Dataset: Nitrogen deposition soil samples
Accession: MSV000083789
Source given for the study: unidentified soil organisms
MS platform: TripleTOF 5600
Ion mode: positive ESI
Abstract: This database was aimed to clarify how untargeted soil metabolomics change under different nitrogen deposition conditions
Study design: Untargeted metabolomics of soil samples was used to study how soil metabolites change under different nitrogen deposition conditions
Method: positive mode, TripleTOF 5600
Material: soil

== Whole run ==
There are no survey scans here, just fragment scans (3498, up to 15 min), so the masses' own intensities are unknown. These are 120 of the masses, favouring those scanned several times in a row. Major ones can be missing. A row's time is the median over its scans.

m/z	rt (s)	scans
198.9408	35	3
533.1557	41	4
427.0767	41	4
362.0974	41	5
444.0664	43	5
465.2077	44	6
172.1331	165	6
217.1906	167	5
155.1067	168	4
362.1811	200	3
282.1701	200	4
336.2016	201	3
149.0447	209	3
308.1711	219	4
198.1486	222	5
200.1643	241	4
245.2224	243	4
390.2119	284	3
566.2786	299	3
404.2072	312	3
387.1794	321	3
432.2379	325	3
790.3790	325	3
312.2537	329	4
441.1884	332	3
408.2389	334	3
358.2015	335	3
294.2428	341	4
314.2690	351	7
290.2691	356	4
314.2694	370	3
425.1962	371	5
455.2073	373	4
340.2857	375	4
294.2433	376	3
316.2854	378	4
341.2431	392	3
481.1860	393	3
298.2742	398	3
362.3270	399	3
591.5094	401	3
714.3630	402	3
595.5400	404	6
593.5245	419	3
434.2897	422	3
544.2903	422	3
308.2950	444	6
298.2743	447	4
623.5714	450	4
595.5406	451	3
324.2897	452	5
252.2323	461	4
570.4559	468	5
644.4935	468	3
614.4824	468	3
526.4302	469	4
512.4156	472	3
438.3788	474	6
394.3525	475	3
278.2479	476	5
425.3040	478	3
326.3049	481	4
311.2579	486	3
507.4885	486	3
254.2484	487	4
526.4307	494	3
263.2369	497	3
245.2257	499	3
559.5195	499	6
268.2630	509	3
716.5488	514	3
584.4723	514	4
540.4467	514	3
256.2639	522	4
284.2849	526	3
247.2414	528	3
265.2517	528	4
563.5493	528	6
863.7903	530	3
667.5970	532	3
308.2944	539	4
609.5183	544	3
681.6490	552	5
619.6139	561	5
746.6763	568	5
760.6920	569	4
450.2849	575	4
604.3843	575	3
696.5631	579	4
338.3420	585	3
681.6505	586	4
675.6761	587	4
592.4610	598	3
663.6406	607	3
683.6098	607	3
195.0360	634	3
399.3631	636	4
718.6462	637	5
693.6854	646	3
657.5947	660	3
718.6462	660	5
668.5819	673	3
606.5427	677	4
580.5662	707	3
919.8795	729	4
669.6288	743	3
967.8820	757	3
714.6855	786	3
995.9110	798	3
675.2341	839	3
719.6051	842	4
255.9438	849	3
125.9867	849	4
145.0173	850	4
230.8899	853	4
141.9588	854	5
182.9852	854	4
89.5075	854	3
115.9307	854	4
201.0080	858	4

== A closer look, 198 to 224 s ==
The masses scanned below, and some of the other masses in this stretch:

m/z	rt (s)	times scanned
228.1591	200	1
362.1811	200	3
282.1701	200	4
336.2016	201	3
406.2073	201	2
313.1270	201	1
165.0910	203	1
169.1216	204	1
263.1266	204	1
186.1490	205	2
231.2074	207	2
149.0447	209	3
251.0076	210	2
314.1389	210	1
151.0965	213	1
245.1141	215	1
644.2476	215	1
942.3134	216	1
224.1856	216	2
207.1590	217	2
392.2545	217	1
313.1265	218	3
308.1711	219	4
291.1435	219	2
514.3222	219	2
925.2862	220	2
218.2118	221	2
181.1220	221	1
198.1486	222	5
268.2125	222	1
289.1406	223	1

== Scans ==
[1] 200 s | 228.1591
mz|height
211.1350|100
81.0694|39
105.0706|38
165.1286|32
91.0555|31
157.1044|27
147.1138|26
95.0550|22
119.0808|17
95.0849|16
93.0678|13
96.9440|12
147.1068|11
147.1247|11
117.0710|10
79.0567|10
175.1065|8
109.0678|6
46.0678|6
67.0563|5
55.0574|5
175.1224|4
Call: The ion is C12H22NO3+. (p = 1.00).
Peak assignments: 81.0694 C6H9+ | 91.0555 C7H7+ | 95.0849 C7H11+ | 105.0706 C8H9+ | 117.0710 C9H9+ | 165.1286 C11H17O+ (CH5NO2 lost) | 211.1350 C12H19O3+ (NH3 lost)

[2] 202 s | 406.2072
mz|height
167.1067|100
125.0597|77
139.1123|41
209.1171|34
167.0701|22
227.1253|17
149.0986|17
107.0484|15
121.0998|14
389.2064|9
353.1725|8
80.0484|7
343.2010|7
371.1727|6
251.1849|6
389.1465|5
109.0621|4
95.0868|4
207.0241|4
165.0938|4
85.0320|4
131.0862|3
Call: Likely formula C18H28O9 ([M+NH4]+, ion C18H32NO9+). (p = 0.93).
Peak assignments: 95.0868 C7H11+ | 107.0484 C7H7O+ | 121.0998 C9H13+ | 125.0597 C7H9O2+ | 139.1123 C9H15O+ | 167.0701 C9H11O3+ | 167.1067 C10H15O2+ | 209.1171 C12H17O3+ | 251.1849 C12H27O5+ | 371.1727 C18H27O8+ (H2O + NH3 lost)

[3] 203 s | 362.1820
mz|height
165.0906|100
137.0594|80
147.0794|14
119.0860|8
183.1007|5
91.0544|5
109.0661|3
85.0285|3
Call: Likely formula C16H24O8 ([M+NH4]+, ion C16H28NO8+). (p = 0.99).
Peak assignments: 91.0544 C7H7+ | 119.0860 C9H11+ | 137.0594 C8H9O2+ | 147.0794 C10H11O+ | 165.0906 C10H13O2+ | 183.1007 C10H15O3+

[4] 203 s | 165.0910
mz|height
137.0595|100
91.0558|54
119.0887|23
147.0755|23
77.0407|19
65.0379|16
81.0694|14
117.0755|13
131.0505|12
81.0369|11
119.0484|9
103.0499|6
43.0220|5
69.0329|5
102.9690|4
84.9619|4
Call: Likely formula C10H12O2 ([M+H]+, ion C10H13O2+). (p = 0.87).
Peak assignments: 65.0379 C5H5+ | 69.0329 C4H5O+ (C6H8O lost) | 81.0694 C6H9+ (C4H4O2 lost) | 91.0558 C7H7+ (C3H6O2 lost) | 119.0484 C8H7O+ (C2H6O lost) | 131.0505 C9H7O+ | 137.0595 C8H9O2+ (C2H4 lost)
Chance of each structure for C10H12O2 [M+H]+: Ethyl phenylacetate, CCOC(=O)Cc1ccccc1 13% | Ethyl 4-methylbenzoate, CCOC(=O)c1ccc(C)cc1 4% | something else 83%

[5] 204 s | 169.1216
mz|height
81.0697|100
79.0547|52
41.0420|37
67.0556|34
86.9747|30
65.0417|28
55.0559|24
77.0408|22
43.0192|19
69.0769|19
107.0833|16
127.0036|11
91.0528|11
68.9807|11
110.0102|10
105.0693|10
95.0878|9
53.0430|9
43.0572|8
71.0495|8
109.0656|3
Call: The ion is C10H17O2+. This ion alone may not settle the call. (p = 0.95).
Peak assignments: 43.0192 C2H3O+ | 55.0559 C4H7+ | 67.0556 C5H7+ | 71.0495 C4H7O+ (C6H10O lost) | 79.0547 C6H7+ (C4H10O2 lost) | 81.0697 C6H9+ (C4H8O2 lost) | 91.0528 C7H7+ | 105.0693 C8H9+

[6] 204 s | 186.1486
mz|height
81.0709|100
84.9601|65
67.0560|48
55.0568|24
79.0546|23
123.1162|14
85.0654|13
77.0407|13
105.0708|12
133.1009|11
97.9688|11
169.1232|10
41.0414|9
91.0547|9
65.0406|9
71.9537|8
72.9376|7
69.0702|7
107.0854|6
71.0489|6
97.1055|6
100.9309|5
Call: The ion is C10H20NO2+. (p = 1.00).
Peak assignments: 69.0702 C5H9+ | 71.0489 C4H7O+ | 79.0546 C6H7+ | 81.0709 C6H9+ | 85.0654 C5H9O+ | 91.0547 C7H7+ | 105.0708 C8H9+ | 107.0854 C8H11+ | 123.1162 C9H15+ (CH5NO2 lost) | 133.1009 C10H13+ (2 H2O + NH3 lost) | 169.1232 C10H17O2+ (NH3 lost)

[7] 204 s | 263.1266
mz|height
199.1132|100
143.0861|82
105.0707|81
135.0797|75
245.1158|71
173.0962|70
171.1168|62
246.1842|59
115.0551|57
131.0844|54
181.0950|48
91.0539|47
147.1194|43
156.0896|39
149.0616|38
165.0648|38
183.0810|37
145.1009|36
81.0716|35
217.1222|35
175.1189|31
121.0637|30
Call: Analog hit: Burrodin | C=C1C(=O)OC2CC(C)C3C(O)CC(=O)C3(C)CC12 | [M+H]+ | delta -2.0157 | -H2. 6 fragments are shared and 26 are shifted. Formula C15H18O4, [M+H]+. The scaffold is a hypothesis.
Peak assignments: 81.0716 C6H9+ | 91.0539 C7H7+ | 105.0707 C8H9+ | 115.0551 C9H7+ | 121.0637 C8H9O+ | 131.0844 C10H11+ | 135.0797 C9H11O+ | 143.0861 C11H11+ | 145.1009 C11H13+ | 171.1168 C13H15+ (C2H4O4 lost) | 173.0962 C12H13O+ (C3H6O3 lost) | 183.0810 C13H11O+ | 199.1132 C14H15O+ (CH2O2 + H2O lost) | 217.1222 C14H17O2+ (CH2O2 lost) | 245.1158 C15H17O3+ (H2O lost)

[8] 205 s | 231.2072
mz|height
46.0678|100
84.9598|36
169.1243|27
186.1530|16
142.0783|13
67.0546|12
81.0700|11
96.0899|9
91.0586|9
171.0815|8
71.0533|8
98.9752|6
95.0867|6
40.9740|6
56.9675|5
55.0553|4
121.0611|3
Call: Small ions: 95.0867 C7H11+, 67.0546 C5H7+. Formula: undetermined. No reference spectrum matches.

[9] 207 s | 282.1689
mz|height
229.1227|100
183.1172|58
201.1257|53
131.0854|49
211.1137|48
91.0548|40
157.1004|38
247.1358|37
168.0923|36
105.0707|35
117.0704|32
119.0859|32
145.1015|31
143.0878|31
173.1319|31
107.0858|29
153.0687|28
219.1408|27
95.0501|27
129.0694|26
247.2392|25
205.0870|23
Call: Likely formula C15H20O4 ([M+NH4]+, ion C15H24NO4+). (p = 0.99).
Peak assignments: 91.0548 C7H7+ | 95.0501 C6H7O+ | 105.0707 C8H9+ | 107.0858 C8H11+ | 117.0704 C9H9+ | 119.0859 C9H11+ | 129.0694 C10H9+ | 131.0854 C10H11+ | 145.1015 C11H13+ | 153.0687 C12H9+ | 157.1004 C12H13+ | 173.1319 C13H17+ | 183.1172 C14H15+ | 201.1257 C14H17O+ | 205.0870 C12H13O3+ | 211.1137 C15H15O+ | 229.1227 C15H17O2+ (2 H2O + NH3 lost)

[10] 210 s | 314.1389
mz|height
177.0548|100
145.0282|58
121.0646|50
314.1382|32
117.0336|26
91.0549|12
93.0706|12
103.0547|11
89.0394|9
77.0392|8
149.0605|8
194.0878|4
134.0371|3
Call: [M+H]+, C18H19NO4, N(CCc1ccc(O)cc1)C(=O)C=Cc1ccc(O)c(OC)c1, feruloyltyramine [level 2]. Class: Phenols.
Peak assignments: 77.0392 C6H5+ phenyl | 89.0394 C7H5+ | 91.0549 C7H7+ benzyl/tropylium | 93.0706 C7H9+ | 103.0547 C8H7+ | 117.0336 C8H5O+ | 121.0646 C8H9O+ (*CCc1ccc(O)cc1) | 145.0282 C9H5O2+ | 149.0605 C9H9O2+ (*C=Cc1ccc(O)c(OC)c1) | 177.0548 C10H9O3+ feruloyl acylium | 314.1382 C18H20NO4+ (precursor)

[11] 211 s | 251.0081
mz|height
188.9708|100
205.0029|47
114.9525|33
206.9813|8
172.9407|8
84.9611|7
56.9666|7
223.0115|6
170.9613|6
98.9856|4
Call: Reads as inorganic or metal-containing ion. (p = 0.80)

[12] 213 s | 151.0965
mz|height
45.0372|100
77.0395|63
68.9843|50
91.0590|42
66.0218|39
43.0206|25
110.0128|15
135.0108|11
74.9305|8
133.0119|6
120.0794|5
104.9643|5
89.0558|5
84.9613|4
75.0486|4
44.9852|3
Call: The ion is C6H15O4+. May be an in-source fragment. Some main peaks are unassigned, so the spectrum may be mixed.

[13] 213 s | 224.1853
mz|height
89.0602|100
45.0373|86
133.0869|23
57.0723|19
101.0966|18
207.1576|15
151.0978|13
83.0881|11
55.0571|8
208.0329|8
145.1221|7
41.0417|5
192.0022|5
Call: Likely Triethylene glycol monobutyl ether, CCCCOCCOCCOCCO (C10H22O4, [M+NH4]+). (p = 0.83).
Peak assignments: 89.0602 C4H9O2+ (*CCOCCO) | 101.0966 C6H13O+ (*CCOCCCC) | 145.1221 C8H17O2+ (*CCOCCOCCCC) | 151.0978 C6H15O4+ (*OCCOCCOCCO) | 207.1576 C10H23O4+ (NH3 lost)
Chance of each structure for C10H22O4 [M+NH4]+: Triethylene glycol monobutyl ether, CCCCOCCOCCOCCO 83% | something else 17%

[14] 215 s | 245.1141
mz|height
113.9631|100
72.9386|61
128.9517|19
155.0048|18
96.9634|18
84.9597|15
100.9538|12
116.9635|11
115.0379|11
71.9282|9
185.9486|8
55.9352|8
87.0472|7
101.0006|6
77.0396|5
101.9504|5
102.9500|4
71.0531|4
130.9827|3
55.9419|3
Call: Appears at about the same time as scan 13, and together they fit one molecule, C10H22O4, as [M+NH4]+ there and [M+K]+ here. So this ion is probably C10H22KO4+.

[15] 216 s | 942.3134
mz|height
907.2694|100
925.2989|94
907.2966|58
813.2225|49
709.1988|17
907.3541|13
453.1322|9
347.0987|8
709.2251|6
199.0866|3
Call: Ion formula probably C56H48NO13+. (p = 0.89). Likely class: 2-arylbenzofuran flavonoids.
Peak assignments: 347.0987 C14H19O10+ | 709.1988 C39H33O13+ | 907.2694 C56H43O12+ (H2O + NH3 lost)

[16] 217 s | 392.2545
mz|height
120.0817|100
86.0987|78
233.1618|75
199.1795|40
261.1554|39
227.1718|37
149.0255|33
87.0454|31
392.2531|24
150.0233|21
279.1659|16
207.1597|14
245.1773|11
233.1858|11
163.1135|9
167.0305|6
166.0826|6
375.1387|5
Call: Likely formula C21H33N3O4 ([M+H]+, ion C21H34N3O4+). (p = 0.96).
Peak assignments: 87.0454 C4H7O2+ | 120.0817 C8H10N+ | 163.1135 C11H15O+ | 166.0826 C4H12N3O4+ | 199.1795 C11H23N2O+ | 207.1597 C10H23O4+ | 233.1858 C11H25N2O3+ | 392.2531 C21H34N3O4+ (precursor)
Chance of each structure for C21H33N3O4 [M+H]+: Ile-Phe-Ile, CCC(C)C(N)C(=O)NC(Cc1ccccc1)C(=O)NC(C(=O)O)C(C)CC 9% | Leu-Phe-Ile, CCC(C)C(NC(=O)C(Cc1ccccc1)NC(=O)C(N)CC(C)C)C(=O)O 7% | Leu-Phe-Leu, CC(C)CC(N)C(=O)NC(Cc1ccccc1)C(=O)NC(CC(C)C)C(=O)O 5% | Ile-Phe-Leu, CCC(C)C(N)C(=O)NC(Cc1ccccc1)C(=O)NC(CC(C)C)C(=O)O 3% | something else 76%

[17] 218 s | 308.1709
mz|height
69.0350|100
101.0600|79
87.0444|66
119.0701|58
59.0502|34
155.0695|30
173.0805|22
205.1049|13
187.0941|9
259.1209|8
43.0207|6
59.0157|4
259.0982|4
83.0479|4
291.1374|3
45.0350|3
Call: Likely formula C13H22O7 ([M+NH4]+, ion C13H26NO7+). (p = 0.99).
Peak assignments: 59.0502 C3H7O+ | 69.0350 C4H5O+ | 83.0479 C5H7O+ | 87.0444 C4H7O2+ | 101.0600 C5H9O2+ | 119.0701 C5H11O3+ | 155.0695 C8H11O3+ | 173.0805 C8H13O4+
Chance of each structure for C13H22O7 [M+NH4]+: COC(=O)CC(C)OC(=O)CC(C)OC(=O)CC(C)O 46% | something else 54%

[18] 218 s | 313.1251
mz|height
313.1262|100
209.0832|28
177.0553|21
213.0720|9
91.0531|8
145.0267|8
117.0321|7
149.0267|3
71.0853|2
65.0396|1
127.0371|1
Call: Comes out with scan 17, and together they fit one molecule, C13H22O7, as [M+NH4]+ there and [M+Na]+ here. So this ion is probably C13H22NaO7+.
Peak assignments: 65.0396 C5H5+ | 71.0853 C5H11+ | 177.0553 C10H9O3+ | 209.0832 C11H13O4+ | 213.0720 C8H14NaO5+ | 313.1262 C13H22NaO7+ (precursor)
Chance of each structure for C13H22O7 [M+Na]+: COC(=O)CC(C)OC(=O)CC(C)OC(=O)CC(C)O 45% | something else 55%

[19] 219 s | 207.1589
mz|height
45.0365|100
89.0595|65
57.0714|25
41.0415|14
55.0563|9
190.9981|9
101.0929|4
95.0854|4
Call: Appears at about the same time as scan 13, and the two masses fit one molecule, C10H22O4, as [M+NH4]+ there and [M+H]+ here. [M+H]+ of C10H22O4; best candidate, uncertain: Triethylene glycol monobutyl ether, CCCCOCCOCCOCCO. Some main peaks are unassigned, so the spectrum may be mixed.

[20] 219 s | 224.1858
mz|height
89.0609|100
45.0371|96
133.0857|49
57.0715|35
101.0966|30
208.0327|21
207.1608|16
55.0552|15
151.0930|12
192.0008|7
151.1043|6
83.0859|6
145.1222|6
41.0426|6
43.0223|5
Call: Likely Triethylene glycol monobutyl ether, CCCCOCCOCCOCCO (C10H22O4, [M+NH4]+). (p = 0.83). Likely class: Organooxygen compounds.
Peak assignments: 55.0552 C4H7+ | 57.0715 C4H9+ (*CCCC) | 83.0859 C6H11+ | 89.0609 C4H9O2+ (*CCOCCO) | 101.0966 C6H13O+ (*CCOCCCC) | 145.1222 C8H17O2+ (*CCOCCOCCCC) | 207.1608 C10H23O4+ (NH3 lost)
Chance of each structure for C10H22O4 [M+NH4]+: Triethylene glycol monobutyl ether, CCCCOCCOCCOCCO 83% | something else 17%

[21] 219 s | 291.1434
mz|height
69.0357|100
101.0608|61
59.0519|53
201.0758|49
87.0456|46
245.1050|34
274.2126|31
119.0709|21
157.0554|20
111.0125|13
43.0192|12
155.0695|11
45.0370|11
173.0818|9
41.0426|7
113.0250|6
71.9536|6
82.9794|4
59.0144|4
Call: Elutes with scan 17, and together they fit one molecule, C13H22O7, as [M+NH4]+ there and [M+H]+ here. That would make the ion C13H23O7+.

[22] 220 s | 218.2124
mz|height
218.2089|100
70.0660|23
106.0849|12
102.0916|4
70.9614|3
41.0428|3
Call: Candidate ion formulas, none certain: C12H28NO2+ 0.38. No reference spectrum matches.

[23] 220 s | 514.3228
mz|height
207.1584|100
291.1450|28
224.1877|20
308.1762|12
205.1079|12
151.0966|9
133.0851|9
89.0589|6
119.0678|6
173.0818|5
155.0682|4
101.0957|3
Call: Likely formula C23H44O11 ([M+NH4]+, ion C23H48NO11+). (p = 0.72).
Peak assignments: 89.0589 C4H9O2+ | 133.0851 C6H13O3+ | 151.0966 C6H15O4+ | 173.0818 C8H13O4+ | 205.1079 C9H17O5+ | 207.1584 C10H23O4+

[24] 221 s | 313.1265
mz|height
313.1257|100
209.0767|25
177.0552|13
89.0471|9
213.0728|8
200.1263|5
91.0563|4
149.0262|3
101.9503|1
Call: Comes out with scan 17, and the two masses fit one molecule, C13H22O7, as [M+NH4]+ there and [M+Na]+ here. That would make the ion C13H22NaO7+.
Peak assignments: 177.0552 C10H9O3+ | 209.0767 C9H14NaO4+ | 213.0728 C8H14NaO5+ | 313.1257 C13H22NaO7+ (precursor)
Chance of each structure for C13H22O7 [M+Na]+: COC(=O)CC(C)OC(=O)CC(C)OC(=O)CC(C)O 24% | something else 76%

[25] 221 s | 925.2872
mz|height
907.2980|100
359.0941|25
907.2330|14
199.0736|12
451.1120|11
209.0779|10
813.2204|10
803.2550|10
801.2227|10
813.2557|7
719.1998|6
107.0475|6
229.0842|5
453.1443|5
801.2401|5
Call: Likely formula C56H44O13 ([M+H]+, ion C56H45O13+). Some main peaks are unassigned, so the spectrum may be mixed.

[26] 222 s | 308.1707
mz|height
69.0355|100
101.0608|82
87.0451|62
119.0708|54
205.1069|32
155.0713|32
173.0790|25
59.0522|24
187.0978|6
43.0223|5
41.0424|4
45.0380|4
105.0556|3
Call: Likely formula C13H22O7 ([M+NH4]+, ion C13H26NO7+). (p = 1.00).
Peak assignments: 87.0451 C4H7O2+ | 101.0608 C5H9O2+ | 119.0708 C5H11O3+ | 155.0713 C8H11O3+ | 187.0978 C9H15O4+ | 205.1069 C9H17O5+
Chance of each structure for C13H22O7 [M+NH4]+: COC(=O)CC(C)OC(=O)CC(C)OC(=O)CC(C)O 46% | something else 54%

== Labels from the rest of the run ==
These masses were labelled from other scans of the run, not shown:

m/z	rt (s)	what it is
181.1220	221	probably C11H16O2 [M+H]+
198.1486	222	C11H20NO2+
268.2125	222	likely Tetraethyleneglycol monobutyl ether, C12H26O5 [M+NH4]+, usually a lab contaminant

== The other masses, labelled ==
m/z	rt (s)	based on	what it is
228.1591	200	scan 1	C12H22NO3+
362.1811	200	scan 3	probably C16H24O8 [M+NH4]+
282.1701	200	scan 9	probably C15H20O4 [M+NH4]+
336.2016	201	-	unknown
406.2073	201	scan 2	probably C18H28O9 [M+NH4]+
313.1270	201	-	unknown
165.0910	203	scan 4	probably C10H12O2 [M+H]+
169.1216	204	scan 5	probably C10H17O2+
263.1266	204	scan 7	probably C15H18O4 [M+H]+
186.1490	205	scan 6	C10H20NO2+
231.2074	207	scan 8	unknown
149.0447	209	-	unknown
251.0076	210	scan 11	probably an inorganic or metal-containing ion
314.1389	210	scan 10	putatively feruloyltyramine, C18H19NO4 [M+H]+
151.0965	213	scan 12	probably C6H15O4+ (the spectrum may be mixed)
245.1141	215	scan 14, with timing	probably [M+K]+ of the molecule that gives 224.1856 (likely Triethylene glycol monobutyl ether), usually a lab contaminant
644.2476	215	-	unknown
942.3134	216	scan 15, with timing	probably [M+NH4]+ of the molecule that gives 925.2862 (C56H44O13)
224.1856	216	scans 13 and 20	likely Triethylene glycol monobutyl ether, C10H22O4 [M+NH4]+, usually a lab contaminant
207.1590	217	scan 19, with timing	probably [M+H]+ of the molecule that gives 224.1856 (likely Triethylene glycol monobutyl ether), usually a lab contaminant
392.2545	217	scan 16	probably C21H33N3O4 [M+H]+
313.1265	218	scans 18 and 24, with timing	probably [M+Na]+ of the molecule that gives 308.1711 (C13H22O7)
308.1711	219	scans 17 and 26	probably C13H22O7 [M+NH4]+
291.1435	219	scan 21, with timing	probably [M+H]+ of the molecule that gives 308.1711 (C13H22O7)
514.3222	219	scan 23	probably C23H44O11 [M+NH4]+
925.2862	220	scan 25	probably C56H44O13 [M+H]+ (the spectrum may be mixed)
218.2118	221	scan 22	unknown
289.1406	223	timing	probably [M+K]+ of the molecule that gives 268.2125 (likely Tetraethyleneglycol monobutyl ether), usually a lab contaminant

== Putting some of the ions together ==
- At 216 s, 3 masses probably come from one molecule, likely Triethylene glycol monobutyl ether (C10H22O4), usually a lab contaminant: 224.1856 [M+NH4]+, 207.1590 [M+H]+ and 245.1141 [M+K]+.
- At 219 s, 3 masses probably come from one molecule, C13H22O7: 308.1711 [M+NH4]+, 291.1435 [M+H]+ and 313.1265 [M+Na]+.
- At 220 s, 2 masses probably come from one molecule, C56H44O13: 925.2862 [M+H]+ and 942.3134 [M+NH4]+.
- At 222 s, 2 masses probably come from one molecule, likely Tetraethyleneglycol monobutyl ether (C12H26O5), usually a lab contaminant: 268.2125 [M+NH4]+ and 289.1406 [M+K]+.